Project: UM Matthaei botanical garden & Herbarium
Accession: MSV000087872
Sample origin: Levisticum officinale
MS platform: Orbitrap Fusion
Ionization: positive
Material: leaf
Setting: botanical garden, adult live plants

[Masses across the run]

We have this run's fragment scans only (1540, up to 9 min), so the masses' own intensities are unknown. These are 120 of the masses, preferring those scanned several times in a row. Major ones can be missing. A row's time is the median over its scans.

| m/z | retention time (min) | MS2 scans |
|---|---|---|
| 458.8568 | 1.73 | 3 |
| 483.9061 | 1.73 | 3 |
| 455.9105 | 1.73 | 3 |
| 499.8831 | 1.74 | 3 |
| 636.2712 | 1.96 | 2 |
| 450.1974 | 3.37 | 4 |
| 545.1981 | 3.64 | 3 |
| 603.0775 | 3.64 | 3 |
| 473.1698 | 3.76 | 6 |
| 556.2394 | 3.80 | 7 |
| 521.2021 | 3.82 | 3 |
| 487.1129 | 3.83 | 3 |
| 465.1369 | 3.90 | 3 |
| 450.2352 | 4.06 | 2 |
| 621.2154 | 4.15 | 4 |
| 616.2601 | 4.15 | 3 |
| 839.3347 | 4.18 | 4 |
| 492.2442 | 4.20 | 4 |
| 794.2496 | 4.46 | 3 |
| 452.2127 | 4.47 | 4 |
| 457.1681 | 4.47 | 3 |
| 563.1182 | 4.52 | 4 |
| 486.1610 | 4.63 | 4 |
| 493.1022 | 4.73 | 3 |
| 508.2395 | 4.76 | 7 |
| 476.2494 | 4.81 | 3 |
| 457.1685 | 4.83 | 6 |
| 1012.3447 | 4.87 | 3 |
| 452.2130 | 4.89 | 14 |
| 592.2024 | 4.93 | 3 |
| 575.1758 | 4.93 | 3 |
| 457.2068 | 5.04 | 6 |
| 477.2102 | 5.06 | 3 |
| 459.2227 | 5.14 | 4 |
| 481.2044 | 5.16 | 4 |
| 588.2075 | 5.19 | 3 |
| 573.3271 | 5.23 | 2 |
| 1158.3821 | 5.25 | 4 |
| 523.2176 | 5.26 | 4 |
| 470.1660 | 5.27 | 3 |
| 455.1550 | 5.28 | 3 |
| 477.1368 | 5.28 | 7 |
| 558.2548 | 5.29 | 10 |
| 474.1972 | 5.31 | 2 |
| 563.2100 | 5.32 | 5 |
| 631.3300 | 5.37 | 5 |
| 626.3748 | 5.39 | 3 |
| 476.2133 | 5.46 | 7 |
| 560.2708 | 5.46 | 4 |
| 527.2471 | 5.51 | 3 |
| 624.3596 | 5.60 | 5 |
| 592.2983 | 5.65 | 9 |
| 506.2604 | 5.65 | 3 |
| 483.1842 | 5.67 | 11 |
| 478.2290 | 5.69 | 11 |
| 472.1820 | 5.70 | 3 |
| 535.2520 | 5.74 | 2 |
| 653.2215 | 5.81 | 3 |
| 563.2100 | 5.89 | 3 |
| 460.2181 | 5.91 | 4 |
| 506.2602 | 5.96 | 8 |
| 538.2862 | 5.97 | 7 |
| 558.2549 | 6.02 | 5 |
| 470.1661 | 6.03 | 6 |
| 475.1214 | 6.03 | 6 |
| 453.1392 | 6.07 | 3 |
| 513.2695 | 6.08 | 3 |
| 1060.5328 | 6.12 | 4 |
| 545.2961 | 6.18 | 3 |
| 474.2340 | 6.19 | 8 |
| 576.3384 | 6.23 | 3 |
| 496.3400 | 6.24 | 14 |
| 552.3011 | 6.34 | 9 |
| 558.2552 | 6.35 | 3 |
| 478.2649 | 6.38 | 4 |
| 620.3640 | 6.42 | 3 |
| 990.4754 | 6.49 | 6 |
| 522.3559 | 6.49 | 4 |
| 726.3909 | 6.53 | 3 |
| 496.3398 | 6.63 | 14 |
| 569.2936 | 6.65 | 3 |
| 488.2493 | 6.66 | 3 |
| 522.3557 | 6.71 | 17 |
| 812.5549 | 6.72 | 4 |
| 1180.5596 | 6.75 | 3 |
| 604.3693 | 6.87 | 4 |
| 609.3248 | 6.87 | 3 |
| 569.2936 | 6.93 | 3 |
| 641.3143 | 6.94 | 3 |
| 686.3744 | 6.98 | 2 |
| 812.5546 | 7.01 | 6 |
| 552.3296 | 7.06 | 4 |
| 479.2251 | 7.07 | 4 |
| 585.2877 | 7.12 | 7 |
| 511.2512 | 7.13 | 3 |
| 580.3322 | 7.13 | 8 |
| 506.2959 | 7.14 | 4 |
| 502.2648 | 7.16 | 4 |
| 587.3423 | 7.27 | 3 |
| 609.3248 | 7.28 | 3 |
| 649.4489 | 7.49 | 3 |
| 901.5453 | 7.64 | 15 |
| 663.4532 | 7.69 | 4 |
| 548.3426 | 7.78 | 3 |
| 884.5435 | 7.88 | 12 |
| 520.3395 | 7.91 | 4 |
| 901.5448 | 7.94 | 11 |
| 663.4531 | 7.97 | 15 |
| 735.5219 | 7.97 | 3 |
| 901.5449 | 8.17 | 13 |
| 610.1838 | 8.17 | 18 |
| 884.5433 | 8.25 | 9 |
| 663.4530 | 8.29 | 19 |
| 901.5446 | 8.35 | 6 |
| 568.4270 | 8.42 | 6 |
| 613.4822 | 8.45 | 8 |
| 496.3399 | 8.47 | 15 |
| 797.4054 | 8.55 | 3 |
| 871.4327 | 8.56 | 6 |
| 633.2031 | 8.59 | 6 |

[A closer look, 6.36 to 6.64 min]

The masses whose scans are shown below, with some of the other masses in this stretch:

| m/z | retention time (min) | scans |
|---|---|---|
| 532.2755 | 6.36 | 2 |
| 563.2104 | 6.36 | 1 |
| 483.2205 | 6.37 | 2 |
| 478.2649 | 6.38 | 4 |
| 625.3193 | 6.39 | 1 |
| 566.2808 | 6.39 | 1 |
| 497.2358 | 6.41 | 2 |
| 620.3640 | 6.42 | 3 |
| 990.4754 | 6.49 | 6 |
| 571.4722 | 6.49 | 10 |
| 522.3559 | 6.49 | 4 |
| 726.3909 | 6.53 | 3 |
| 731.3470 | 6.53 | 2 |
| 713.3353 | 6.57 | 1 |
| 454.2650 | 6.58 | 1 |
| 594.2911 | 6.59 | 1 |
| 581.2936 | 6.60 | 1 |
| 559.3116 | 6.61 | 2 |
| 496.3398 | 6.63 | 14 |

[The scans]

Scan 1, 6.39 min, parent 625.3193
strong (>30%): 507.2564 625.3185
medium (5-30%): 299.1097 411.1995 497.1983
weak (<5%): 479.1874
Likely formula C30H50O12 ([M+Na]+, ion C30H50NaO12+). Another ion of the same compound would help confirm this.
Assigned peaks:
299.1097: C12H20NaO7+
411.1995: C19H32NaO8+
497.1983: C22H34NaO11+
507.2564: C25H40NaO9+
625.3185: C30H50NaO12+ precursor

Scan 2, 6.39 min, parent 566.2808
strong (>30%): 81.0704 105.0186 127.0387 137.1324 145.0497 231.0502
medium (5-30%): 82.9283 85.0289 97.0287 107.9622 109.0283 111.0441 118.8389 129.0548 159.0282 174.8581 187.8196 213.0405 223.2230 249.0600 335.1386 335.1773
Likely formula C25H40O13 ([M+NH4]+, ion C25H44NO13+).
Assigned peaks:
81.0704: C6H9+
85.0289: C4H5O2+
97.0287: C5H5O2+
105.0186: C3H5O4+
109.0283: C6H5O2+
111.0441: C6H7O2+
127.0387: C6H7O3+
129.0548: C6H9O3+
137.1324: C10H17+
145.0497: C6H9O4+
159.0282: C6H7O5+
213.0405: C9H9O6+
231.0502: C9H11O7+
249.0600: C9H13O8+

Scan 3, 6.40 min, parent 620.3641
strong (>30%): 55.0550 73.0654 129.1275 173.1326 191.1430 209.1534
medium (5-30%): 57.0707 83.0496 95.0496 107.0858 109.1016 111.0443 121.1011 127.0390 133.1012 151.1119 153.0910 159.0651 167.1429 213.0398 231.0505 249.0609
Elutes with scan 1, and the two masses fit one molecule, C30H50O12, as [M+Na]+ there and [M+NH4]+ here. So this ion is probably C30H54NO12+.
Assigned peaks:
55.0550: C4H7+
57.0707: C4H9+
73.0654: C4H9O+
83.0496: C5H7O+
95.0496: C6H7O+
107.0858: C8H11+
109.1016: C8H13+
111.0443: C6H7O2+
121.1011: C9H13+
127.0390: C6H7O3+
129.1275: C8H17O+
133.1012: C10H13+
151.1119: C10H15O+
153.0910: C9H13O2+
159.0651: C7H11O4+
167.1429: C11H19O+
173.1326: C13H17+
191.1430: C13H19O+
209.1534: C13H21O2+
213.0398: C9H9O6+
231.0505: C9H11O7+
249.0609: C9H13O8+

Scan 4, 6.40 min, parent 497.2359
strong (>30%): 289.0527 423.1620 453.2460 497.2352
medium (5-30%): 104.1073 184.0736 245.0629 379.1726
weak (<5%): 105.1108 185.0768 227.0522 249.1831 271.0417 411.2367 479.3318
Mass differences fit CO2 to 453.2460. Low-mass fragments fit 104.1073 C5H14NO+.

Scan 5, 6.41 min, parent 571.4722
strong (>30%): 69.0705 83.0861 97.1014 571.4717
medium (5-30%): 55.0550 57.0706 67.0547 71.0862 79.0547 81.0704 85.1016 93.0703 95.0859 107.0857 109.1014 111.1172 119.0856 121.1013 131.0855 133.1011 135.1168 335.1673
Composition C37H63O4+; not identified further. Likely class: Glycerolipids.
Assigned peaks:
55.0550: C4H7+
57.0706: C4H9+
67.0547: C5H7+
69.0705: C5H9+
71.0862: C5H11+
79.0547: C6H7+
81.0704: C6H9+
83.0861: C6H11+
85.1016: C6H13+
93.0703: C7H9+
95.0859: C7H11+
97.1014: C7H13+
107.0857: C8H11+
109.1014: C8H13+
111.1172: C8H15+
119.0856: C9H11+
121.1013: C9H13+
131.0855: C10H11+
133.1011: C10H13+
135.1168: C10H15+
571.4717: C37H63O4+ precursor

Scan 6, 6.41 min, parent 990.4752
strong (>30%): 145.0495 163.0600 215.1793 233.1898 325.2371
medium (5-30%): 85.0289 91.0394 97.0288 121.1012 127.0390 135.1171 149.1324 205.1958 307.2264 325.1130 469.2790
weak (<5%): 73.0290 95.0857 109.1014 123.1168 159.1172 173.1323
Low-mass fragments fit 149.1324 C11H17+, 135.1171 C10H15+, 127.0390 C6H7O3+, 121.1012 C9H13+, 97.0288 C5H5O2+, 91.0394 C3H7O3+, 85.0289 C4H5O2+.

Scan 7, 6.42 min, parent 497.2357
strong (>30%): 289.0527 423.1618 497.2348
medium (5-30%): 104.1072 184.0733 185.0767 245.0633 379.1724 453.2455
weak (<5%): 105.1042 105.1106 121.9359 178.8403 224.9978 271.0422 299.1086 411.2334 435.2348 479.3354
Mass differences fit CO2 to 453.2455. Low-mass fragments fit 104.1072 C5H14NO+. Possible markers: 104.1072 (choline).

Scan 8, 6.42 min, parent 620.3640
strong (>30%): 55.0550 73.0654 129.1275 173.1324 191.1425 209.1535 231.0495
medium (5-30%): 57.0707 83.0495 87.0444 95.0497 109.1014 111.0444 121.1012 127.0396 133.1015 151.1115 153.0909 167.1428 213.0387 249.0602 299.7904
Comes out with scan 1, and the two masses fit one molecule, C30H50O12, as [M+Na]+ there and [M+NH4]+ here. So this ion is probably C30H54NO12+.
Assigned peaks:
55.0550: C4H7+
57.0707: C4H9+
73.0654: C4H9O+
83.0495: C5H7O+
87.0444: C4H7O2+
95.0497: C6H7O+
109.1014: C8H13+
111.0444: C6H7O2+
121.1012: C9H13+
127.0396: C6H7O3+
129.1275: C8H17O+
133.1015: C10H13+
151.1115: C10H15O+
153.0909: C9H13O2+
167.1428: C11H19O+
173.1324: C13H17+
191.1425: C13H19O+
209.1535: C13H21O2+
213.0387: C9H9O6+
231.0495: C9H11O7+
249.0602: C9H13O8+

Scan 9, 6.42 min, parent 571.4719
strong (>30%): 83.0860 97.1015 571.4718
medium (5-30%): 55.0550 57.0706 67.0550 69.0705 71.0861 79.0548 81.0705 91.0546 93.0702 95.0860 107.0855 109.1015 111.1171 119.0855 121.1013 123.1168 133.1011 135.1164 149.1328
Ion formula probably C37H63O4+.
Assigned peaks:
55.0550: C4H7+
57.0706: C4H9+
67.0550: C5H7+
69.0705: C5H9+
71.0861: C5H11+
79.0548: C6H7+
81.0705: C6H9+
83.0860: C6H11+
91.0546: C7H7+
93.0702: C7H9+
95.0860: C7H11+
97.1015: C7H13+
107.0855: C8H11+
109.1015: C8H13+
111.1171: C8H15+
119.0855: C9H11+
121.1013: C9H13+
123.1168: C9H15+
133.1011: C10H13+
135.1164: C10H15+
149.1328: C11H17+
571.4718: C37H63O4+ precursor

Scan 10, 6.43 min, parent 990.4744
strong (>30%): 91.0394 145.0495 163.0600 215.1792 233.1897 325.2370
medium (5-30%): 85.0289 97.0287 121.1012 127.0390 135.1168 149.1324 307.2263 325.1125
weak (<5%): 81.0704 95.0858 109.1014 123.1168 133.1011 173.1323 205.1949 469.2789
Low-mass fragments fit 149.1324 C11H17+, 135.1168 C10H15+, 127.0390 C6H7O3+, 121.1012 C9H13+, 97.0287 C5H5O2+, 91.0394 C3H7O3+, 85.0289 C4H5O2+.

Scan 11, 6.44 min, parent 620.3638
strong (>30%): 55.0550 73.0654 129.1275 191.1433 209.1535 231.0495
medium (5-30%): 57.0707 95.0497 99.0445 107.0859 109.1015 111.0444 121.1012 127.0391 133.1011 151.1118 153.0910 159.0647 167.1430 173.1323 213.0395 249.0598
Elutes with scan 1, and the two masses fit one molecule, C30H50O12, as [M+Na]+ there and [M+NH4]+ here. So this ion is probably C30H54NO12+.
Assigned peaks:
55.0550: C4H7+
57.0707: C4H9+
73.0654: C4H9O+
95.0497: C6H7O+
99.0445: C5H7O2+
107.0859: C8H11+
109.1015: C8H13+
111.0444: C6H7O2+
121.1012: C9H13+
127.0391: C6H7O3+
129.1275: C8H17O+
133.1011: C10H13+
151.1118: C10H15O+
153.0910: C9H13O2+
159.0647: C7H11O4+
167.1430: C11H19O+
173.1323: C13H17+
191.1433: C13H19O+
209.1535: C13H21O2+
213.0395: C9H9O6+
231.0495: C9H11O7+

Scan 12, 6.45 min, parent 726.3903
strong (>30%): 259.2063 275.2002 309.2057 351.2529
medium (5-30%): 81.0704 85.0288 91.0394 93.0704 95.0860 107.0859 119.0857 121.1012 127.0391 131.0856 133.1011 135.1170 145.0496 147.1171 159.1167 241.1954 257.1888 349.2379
Tentative formulas, best first: C33H60NO16+, score 0.83. If right, neutral C33H56O16, [M+NH4]+. Under C33H60NO16+: fragment formulas: 351.2529 C21H35O4+, 349.2379 C21H33O4+, 309.2057 C18H29O4+, 275.2002 C18H27O2+, 259.2063 C18H27O+, 241.1954 C18H25+, 159.1167 C12H15+, 147.1171 C11H15+, 145.0496 C6H9O4+, 135.1170 C10H15+, 133.1011 C10H13+, 131.0856 C10H11+, 127.0391 C6H7O3+, 121.1012 C9H13+, 119.0857 C9H11+, 107.0859 C8H11+, 95.0860 C7H11+, 93.0704 C7H9+, 91.0394 C3H7O3+, 85.0288 C4H5O2+, 81.0704 C6H9+.

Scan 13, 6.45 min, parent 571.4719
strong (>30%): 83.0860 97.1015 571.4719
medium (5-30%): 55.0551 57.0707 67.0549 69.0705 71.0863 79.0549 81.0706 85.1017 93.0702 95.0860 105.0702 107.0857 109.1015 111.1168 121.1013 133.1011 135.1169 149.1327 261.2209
Ion formula probably C37H63O4+.
Assigned peaks:
55.0551: C4H7+
57.0707: C4H9+
67.0549: C5H7+
69.0705: C5H9+
71.0863: C5H11+
79.0549: C6H7+
81.0706: C6H9+
83.0860: C6H11+
85.1017: C6H13+
93.0702: C7H9+
95.0860: C7H11+
97.1015: C7H13+
105.0702: C8H9+
107.0857: C8H11+
109.1015: C8H13+
111.1168: C8H15+
121.1013: C9H13+
133.1011: C10H13+
135.1169: C10H15+
149.1327: C11H17+
261.2209: C18H29O+
571.4719: C37H63O4+ precursor

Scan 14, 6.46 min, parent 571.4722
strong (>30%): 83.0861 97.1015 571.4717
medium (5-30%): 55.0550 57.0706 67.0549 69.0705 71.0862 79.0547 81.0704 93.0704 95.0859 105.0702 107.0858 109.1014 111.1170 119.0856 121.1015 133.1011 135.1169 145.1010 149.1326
Ion formula probably C37H63O4+.
Assigned peaks:
55.0550: C4H7+
57.0706: C4H9+
67.0549: C5H7+
69.0705: C5H9+
71.0862: C5H11+
79.0547: C6H7+
81.0704: C6H9+
83.0861: C6H11+
93.0704: C7H9+
95.0859: C7H11+
97.1015: C7H13+
105.0702: C8H9+
107.0858: C8H11+
109.1014: C8H13+
111.1170: C8H15+
119.0856: C9H11+
121.1015: C9H13+
133.1011: C10H13+
135.1169: C10H15+
145.1010: C11H13+
149.1326: C11H17+
571.4717: C37H63O4+ precursor

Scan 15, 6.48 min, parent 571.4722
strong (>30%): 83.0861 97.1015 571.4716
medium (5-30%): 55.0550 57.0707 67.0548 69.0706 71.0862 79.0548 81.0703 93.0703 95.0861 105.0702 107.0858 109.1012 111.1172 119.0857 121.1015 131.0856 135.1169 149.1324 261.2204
Ion formula probably C37H63O4+.
Assigned peaks:
55.0550: C4H7+
57.0707: C4H9+
67.0548: C5H7+
69.0706: C5H9+
71.0862: C5H11+
79.0548: C6H7+
81.0703: C6H9+
83.0861: C6H11+
93.0703: C7H9+
95.0861: C7H11+
97.1015: C7H13+
105.0702: C8H9+
107.0858: C8H11+
109.1012: C8H13+
111.1172: C8H15+
119.0857: C9H11+
121.1015: C9H13+
131.0856: C10H11+
135.1169: C10H15+
149.1324: C11H17+
571.4716: C37H63O4+ precursor

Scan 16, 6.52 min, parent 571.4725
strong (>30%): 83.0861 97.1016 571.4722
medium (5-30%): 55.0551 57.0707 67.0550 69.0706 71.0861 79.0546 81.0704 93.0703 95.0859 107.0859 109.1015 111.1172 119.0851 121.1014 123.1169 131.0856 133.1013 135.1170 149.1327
Ion formula probably C37H63O4+.
Assigned peaks:
55.0551: C4H7+
57.0707: C4H9+
67.0550: C5H7+
69.0706: C5H9+
71.0861: C5H11+
79.0546: C6H7+
81.0704: C6H9+
83.0861: C6H11+
93.0703: C7H9+
95.0859: C7H11+
97.1016: C7H13+
107.0859: C8H11+
109.1015: C8H13+
111.1172: C8H15+
119.0851: C9H11+
121.1014: C9H13+
123.1169: C9H15+
131.0856: C10H11+
133.1013: C10H13+
135.1170: C10H15+
149.1327: C11H17+
571.4722: C37H63O4+ precursor

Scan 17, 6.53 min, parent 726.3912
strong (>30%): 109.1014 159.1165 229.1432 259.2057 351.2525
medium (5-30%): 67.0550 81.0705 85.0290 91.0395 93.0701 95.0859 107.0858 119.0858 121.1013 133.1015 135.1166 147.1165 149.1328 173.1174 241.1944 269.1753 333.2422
Ion formula probably C33H60NO16+.
Assigned peaks:
67.0550: C5H7+
81.0705: C6H9+
85.0290: C4H5O2+
91.0395: C3H7O3+
93.0701: C7H9+
95.0859: C7H11+
107.0858: C8H11+
109.1014: C8H13+
119.0858: C9H11+
121.1013: C9H13+
133.1015: C10H13+
135.1166: C10H15+
147.1165: C11H15+
149.1328: C11H17+
159.1165: C12H15+
173.1174: C9H17O3+
229.1432: C12H21O4+
259.2057: C18H27O+
269.1753: C15H25O4+
333.2422: C21H33O3+
351.2525: C21H35O4+

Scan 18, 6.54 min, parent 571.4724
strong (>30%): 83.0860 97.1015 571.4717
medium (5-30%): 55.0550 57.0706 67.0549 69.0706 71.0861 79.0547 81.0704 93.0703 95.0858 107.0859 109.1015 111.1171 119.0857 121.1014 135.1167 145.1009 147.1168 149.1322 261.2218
Ion formula probably C37H63O4+.
Assigned peaks:
55.0550: C4H7+
57.0706: C4H9+
67.0549: C5H7+
69.0706: C5H9+
71.0861: C5H11+
79.0547: C6H7+
81.0704: C6H9+
83.0860: C6H11+
93.0703: C7H9+
95.0858: C7H11+
97.1015: C7H13+
107.0859: C8H11+
109.1015: C8H13+
111.1171: C8H15+
119.0857: C9H11+
121.1014: C9H13+
135.1167: C10H15+
145.1009: C11H13+
147.1168: C11H15+
149.1322: C11H17+
261.2218: C18H29O+
571.4717: C37H63O4+ precursor

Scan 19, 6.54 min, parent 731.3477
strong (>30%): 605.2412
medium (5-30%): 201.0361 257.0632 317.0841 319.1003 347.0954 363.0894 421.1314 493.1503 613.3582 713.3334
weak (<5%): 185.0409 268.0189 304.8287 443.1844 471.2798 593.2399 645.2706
Ion formula probably C33H56NaO16+.
Assigned peaks:
257.0632: C9H14NaO7+
317.0841: C11H18NaO9+
319.1003: C11H20NaO9+
347.0954: C12H20NaO10+
363.0894: C12H20NaO11+
421.1314: C15H26NaO12+
605.2412: C25H42NaO15+

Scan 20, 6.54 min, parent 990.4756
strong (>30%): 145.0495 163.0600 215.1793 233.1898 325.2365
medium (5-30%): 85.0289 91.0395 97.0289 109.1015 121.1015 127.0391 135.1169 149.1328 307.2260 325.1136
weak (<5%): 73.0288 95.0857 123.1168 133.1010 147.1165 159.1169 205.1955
Low-mass fragments fit 149.1328 C11H17+, 135.1169 C10H15+, 127.0391 C6H7O3+, 121.1015 C9H13+, 109.1015 C8H13+, 97.0289 C5H5O2+, 91.0395 C3H7O3+, 85.0289 C4H5O2+.

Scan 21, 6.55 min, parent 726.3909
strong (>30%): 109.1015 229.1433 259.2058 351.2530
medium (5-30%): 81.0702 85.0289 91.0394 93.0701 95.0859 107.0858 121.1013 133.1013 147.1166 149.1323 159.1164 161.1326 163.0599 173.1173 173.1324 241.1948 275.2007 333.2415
Ion formula probably C33H60NO16+.
Assigned peaks:
81.0702: C6H9+
85.0289: C4H5O2+
91.0394: C3H7O3+
93.0701: C7H9+
95.0859: C7H11+
107.0858: C8H11+
109.1015: C8H13+
121.1013: C9H13+
133.1013: C10H13+
147.1166: C11H15+
149.1323: C11H17+
159.1164: C12H15+
161.1326: C12H17+
163.0599: C6H11O5+
173.1173: C9H17O3+
173.1324: C13H17+
229.1433: C12H21O4+
241.1948: C18H25+
259.2058: C18H27O+
275.2007: C18H27O2+
351.2530: C21H35O4+

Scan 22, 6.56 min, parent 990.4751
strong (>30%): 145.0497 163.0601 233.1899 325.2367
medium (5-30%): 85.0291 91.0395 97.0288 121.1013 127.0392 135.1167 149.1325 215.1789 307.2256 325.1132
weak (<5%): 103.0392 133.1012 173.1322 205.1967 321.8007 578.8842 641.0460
Low-mass fragments fit 149.1325 C11H17+, 145.0497 C6H9O4+, 135.1167 C10H15+, 127.0392 C6H7O3+, 121.1013 C9H13+, 97.0288 C5H5O2+, 91.0395 C3H7O3+, 85.0291 C4H5O2+.

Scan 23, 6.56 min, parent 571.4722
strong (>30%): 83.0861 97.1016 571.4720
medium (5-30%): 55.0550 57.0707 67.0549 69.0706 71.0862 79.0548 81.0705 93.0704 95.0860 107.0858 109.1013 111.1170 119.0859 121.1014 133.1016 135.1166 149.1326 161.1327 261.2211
Ion formula probably C37H63O4+.
Assigned peaks:
55.0550: C4H7+
57.0707: C4H9+
67.0549: C5H7+
69.0706: C5H9+
71.0862: C5H11+
79.0548: C6H7+
81.0705: C6H9+
83.0861: C6H11+
93.0704: C7H9+
95.0860: C7H11+
97.1016: C7H13+
107.0858: C8H11+
109.1013: C8H13+
111.1170: C8H15+
119.0859: C9H11+
121.1014: C9H13+
133.1016: C10H13+
135.1166: C10H15+
149.1326: C11H17+
161.1327: C12H17+
261.2211: C18H29O+
571.4720: C37H63O4+ precursor

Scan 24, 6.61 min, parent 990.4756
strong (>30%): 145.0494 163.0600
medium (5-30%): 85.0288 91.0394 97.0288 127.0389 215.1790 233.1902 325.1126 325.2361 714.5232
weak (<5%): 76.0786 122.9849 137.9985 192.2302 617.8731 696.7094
Low-mass fragments fit 127.0389 C6H7O3+, 97.0288 C5H5O2+, 91.0394 C3H7O3+, 85.0288 C4H5O2+.

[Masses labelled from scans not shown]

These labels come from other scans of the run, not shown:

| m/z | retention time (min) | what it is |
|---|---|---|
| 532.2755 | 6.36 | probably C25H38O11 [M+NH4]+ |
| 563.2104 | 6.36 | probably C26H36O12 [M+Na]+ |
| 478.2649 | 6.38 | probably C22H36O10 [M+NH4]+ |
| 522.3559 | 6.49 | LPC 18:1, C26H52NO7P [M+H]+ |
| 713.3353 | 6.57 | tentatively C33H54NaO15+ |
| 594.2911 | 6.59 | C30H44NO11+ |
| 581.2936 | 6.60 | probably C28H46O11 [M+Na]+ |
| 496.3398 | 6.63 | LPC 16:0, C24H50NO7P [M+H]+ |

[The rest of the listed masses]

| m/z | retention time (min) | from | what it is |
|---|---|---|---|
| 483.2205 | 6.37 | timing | probably [M+Na]+ of the molecule that gives 478.2649 (C22H36O10) |
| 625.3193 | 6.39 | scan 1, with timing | probably [M+Na]+ of the molecule that gives 620.3640 (C30H50O12) |
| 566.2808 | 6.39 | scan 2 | probably C25H40O13 [M+NH4]+ |
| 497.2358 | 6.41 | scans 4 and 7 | unassigned |
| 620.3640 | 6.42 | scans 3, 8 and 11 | probably C30H50O12 [M+NH4]+ |
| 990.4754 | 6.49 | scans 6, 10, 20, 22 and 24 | unassigned |
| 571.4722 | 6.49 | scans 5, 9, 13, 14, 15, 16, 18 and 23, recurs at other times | C37H63O4+ (perhaps background, or a peak's tail) |
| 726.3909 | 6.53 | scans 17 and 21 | tentatively C33H60NO16+ |
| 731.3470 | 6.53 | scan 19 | tentatively C33H56NaO16+ |
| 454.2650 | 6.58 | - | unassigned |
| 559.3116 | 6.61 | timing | probably [M+H]+ of the molecule that gives 581.2936 (C28H46O11) |

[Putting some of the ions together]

- At 6.38 min, 2 masses probably come from one molecule, C22H36O10: 478.2649 [M+NH4]+ and 483.2205 [M+Na]+.
- At 6.42 min, 2 masses probably come from one molecule, C30H50O12: 620.3640 [M+NH4]+ and 625.3193 [M+Na]+.
- At 6.60 min, 2 masses probably come from one molecule, C28H46O11: 581.2936 [M+Na]+ and 559.3116 [M+H]+.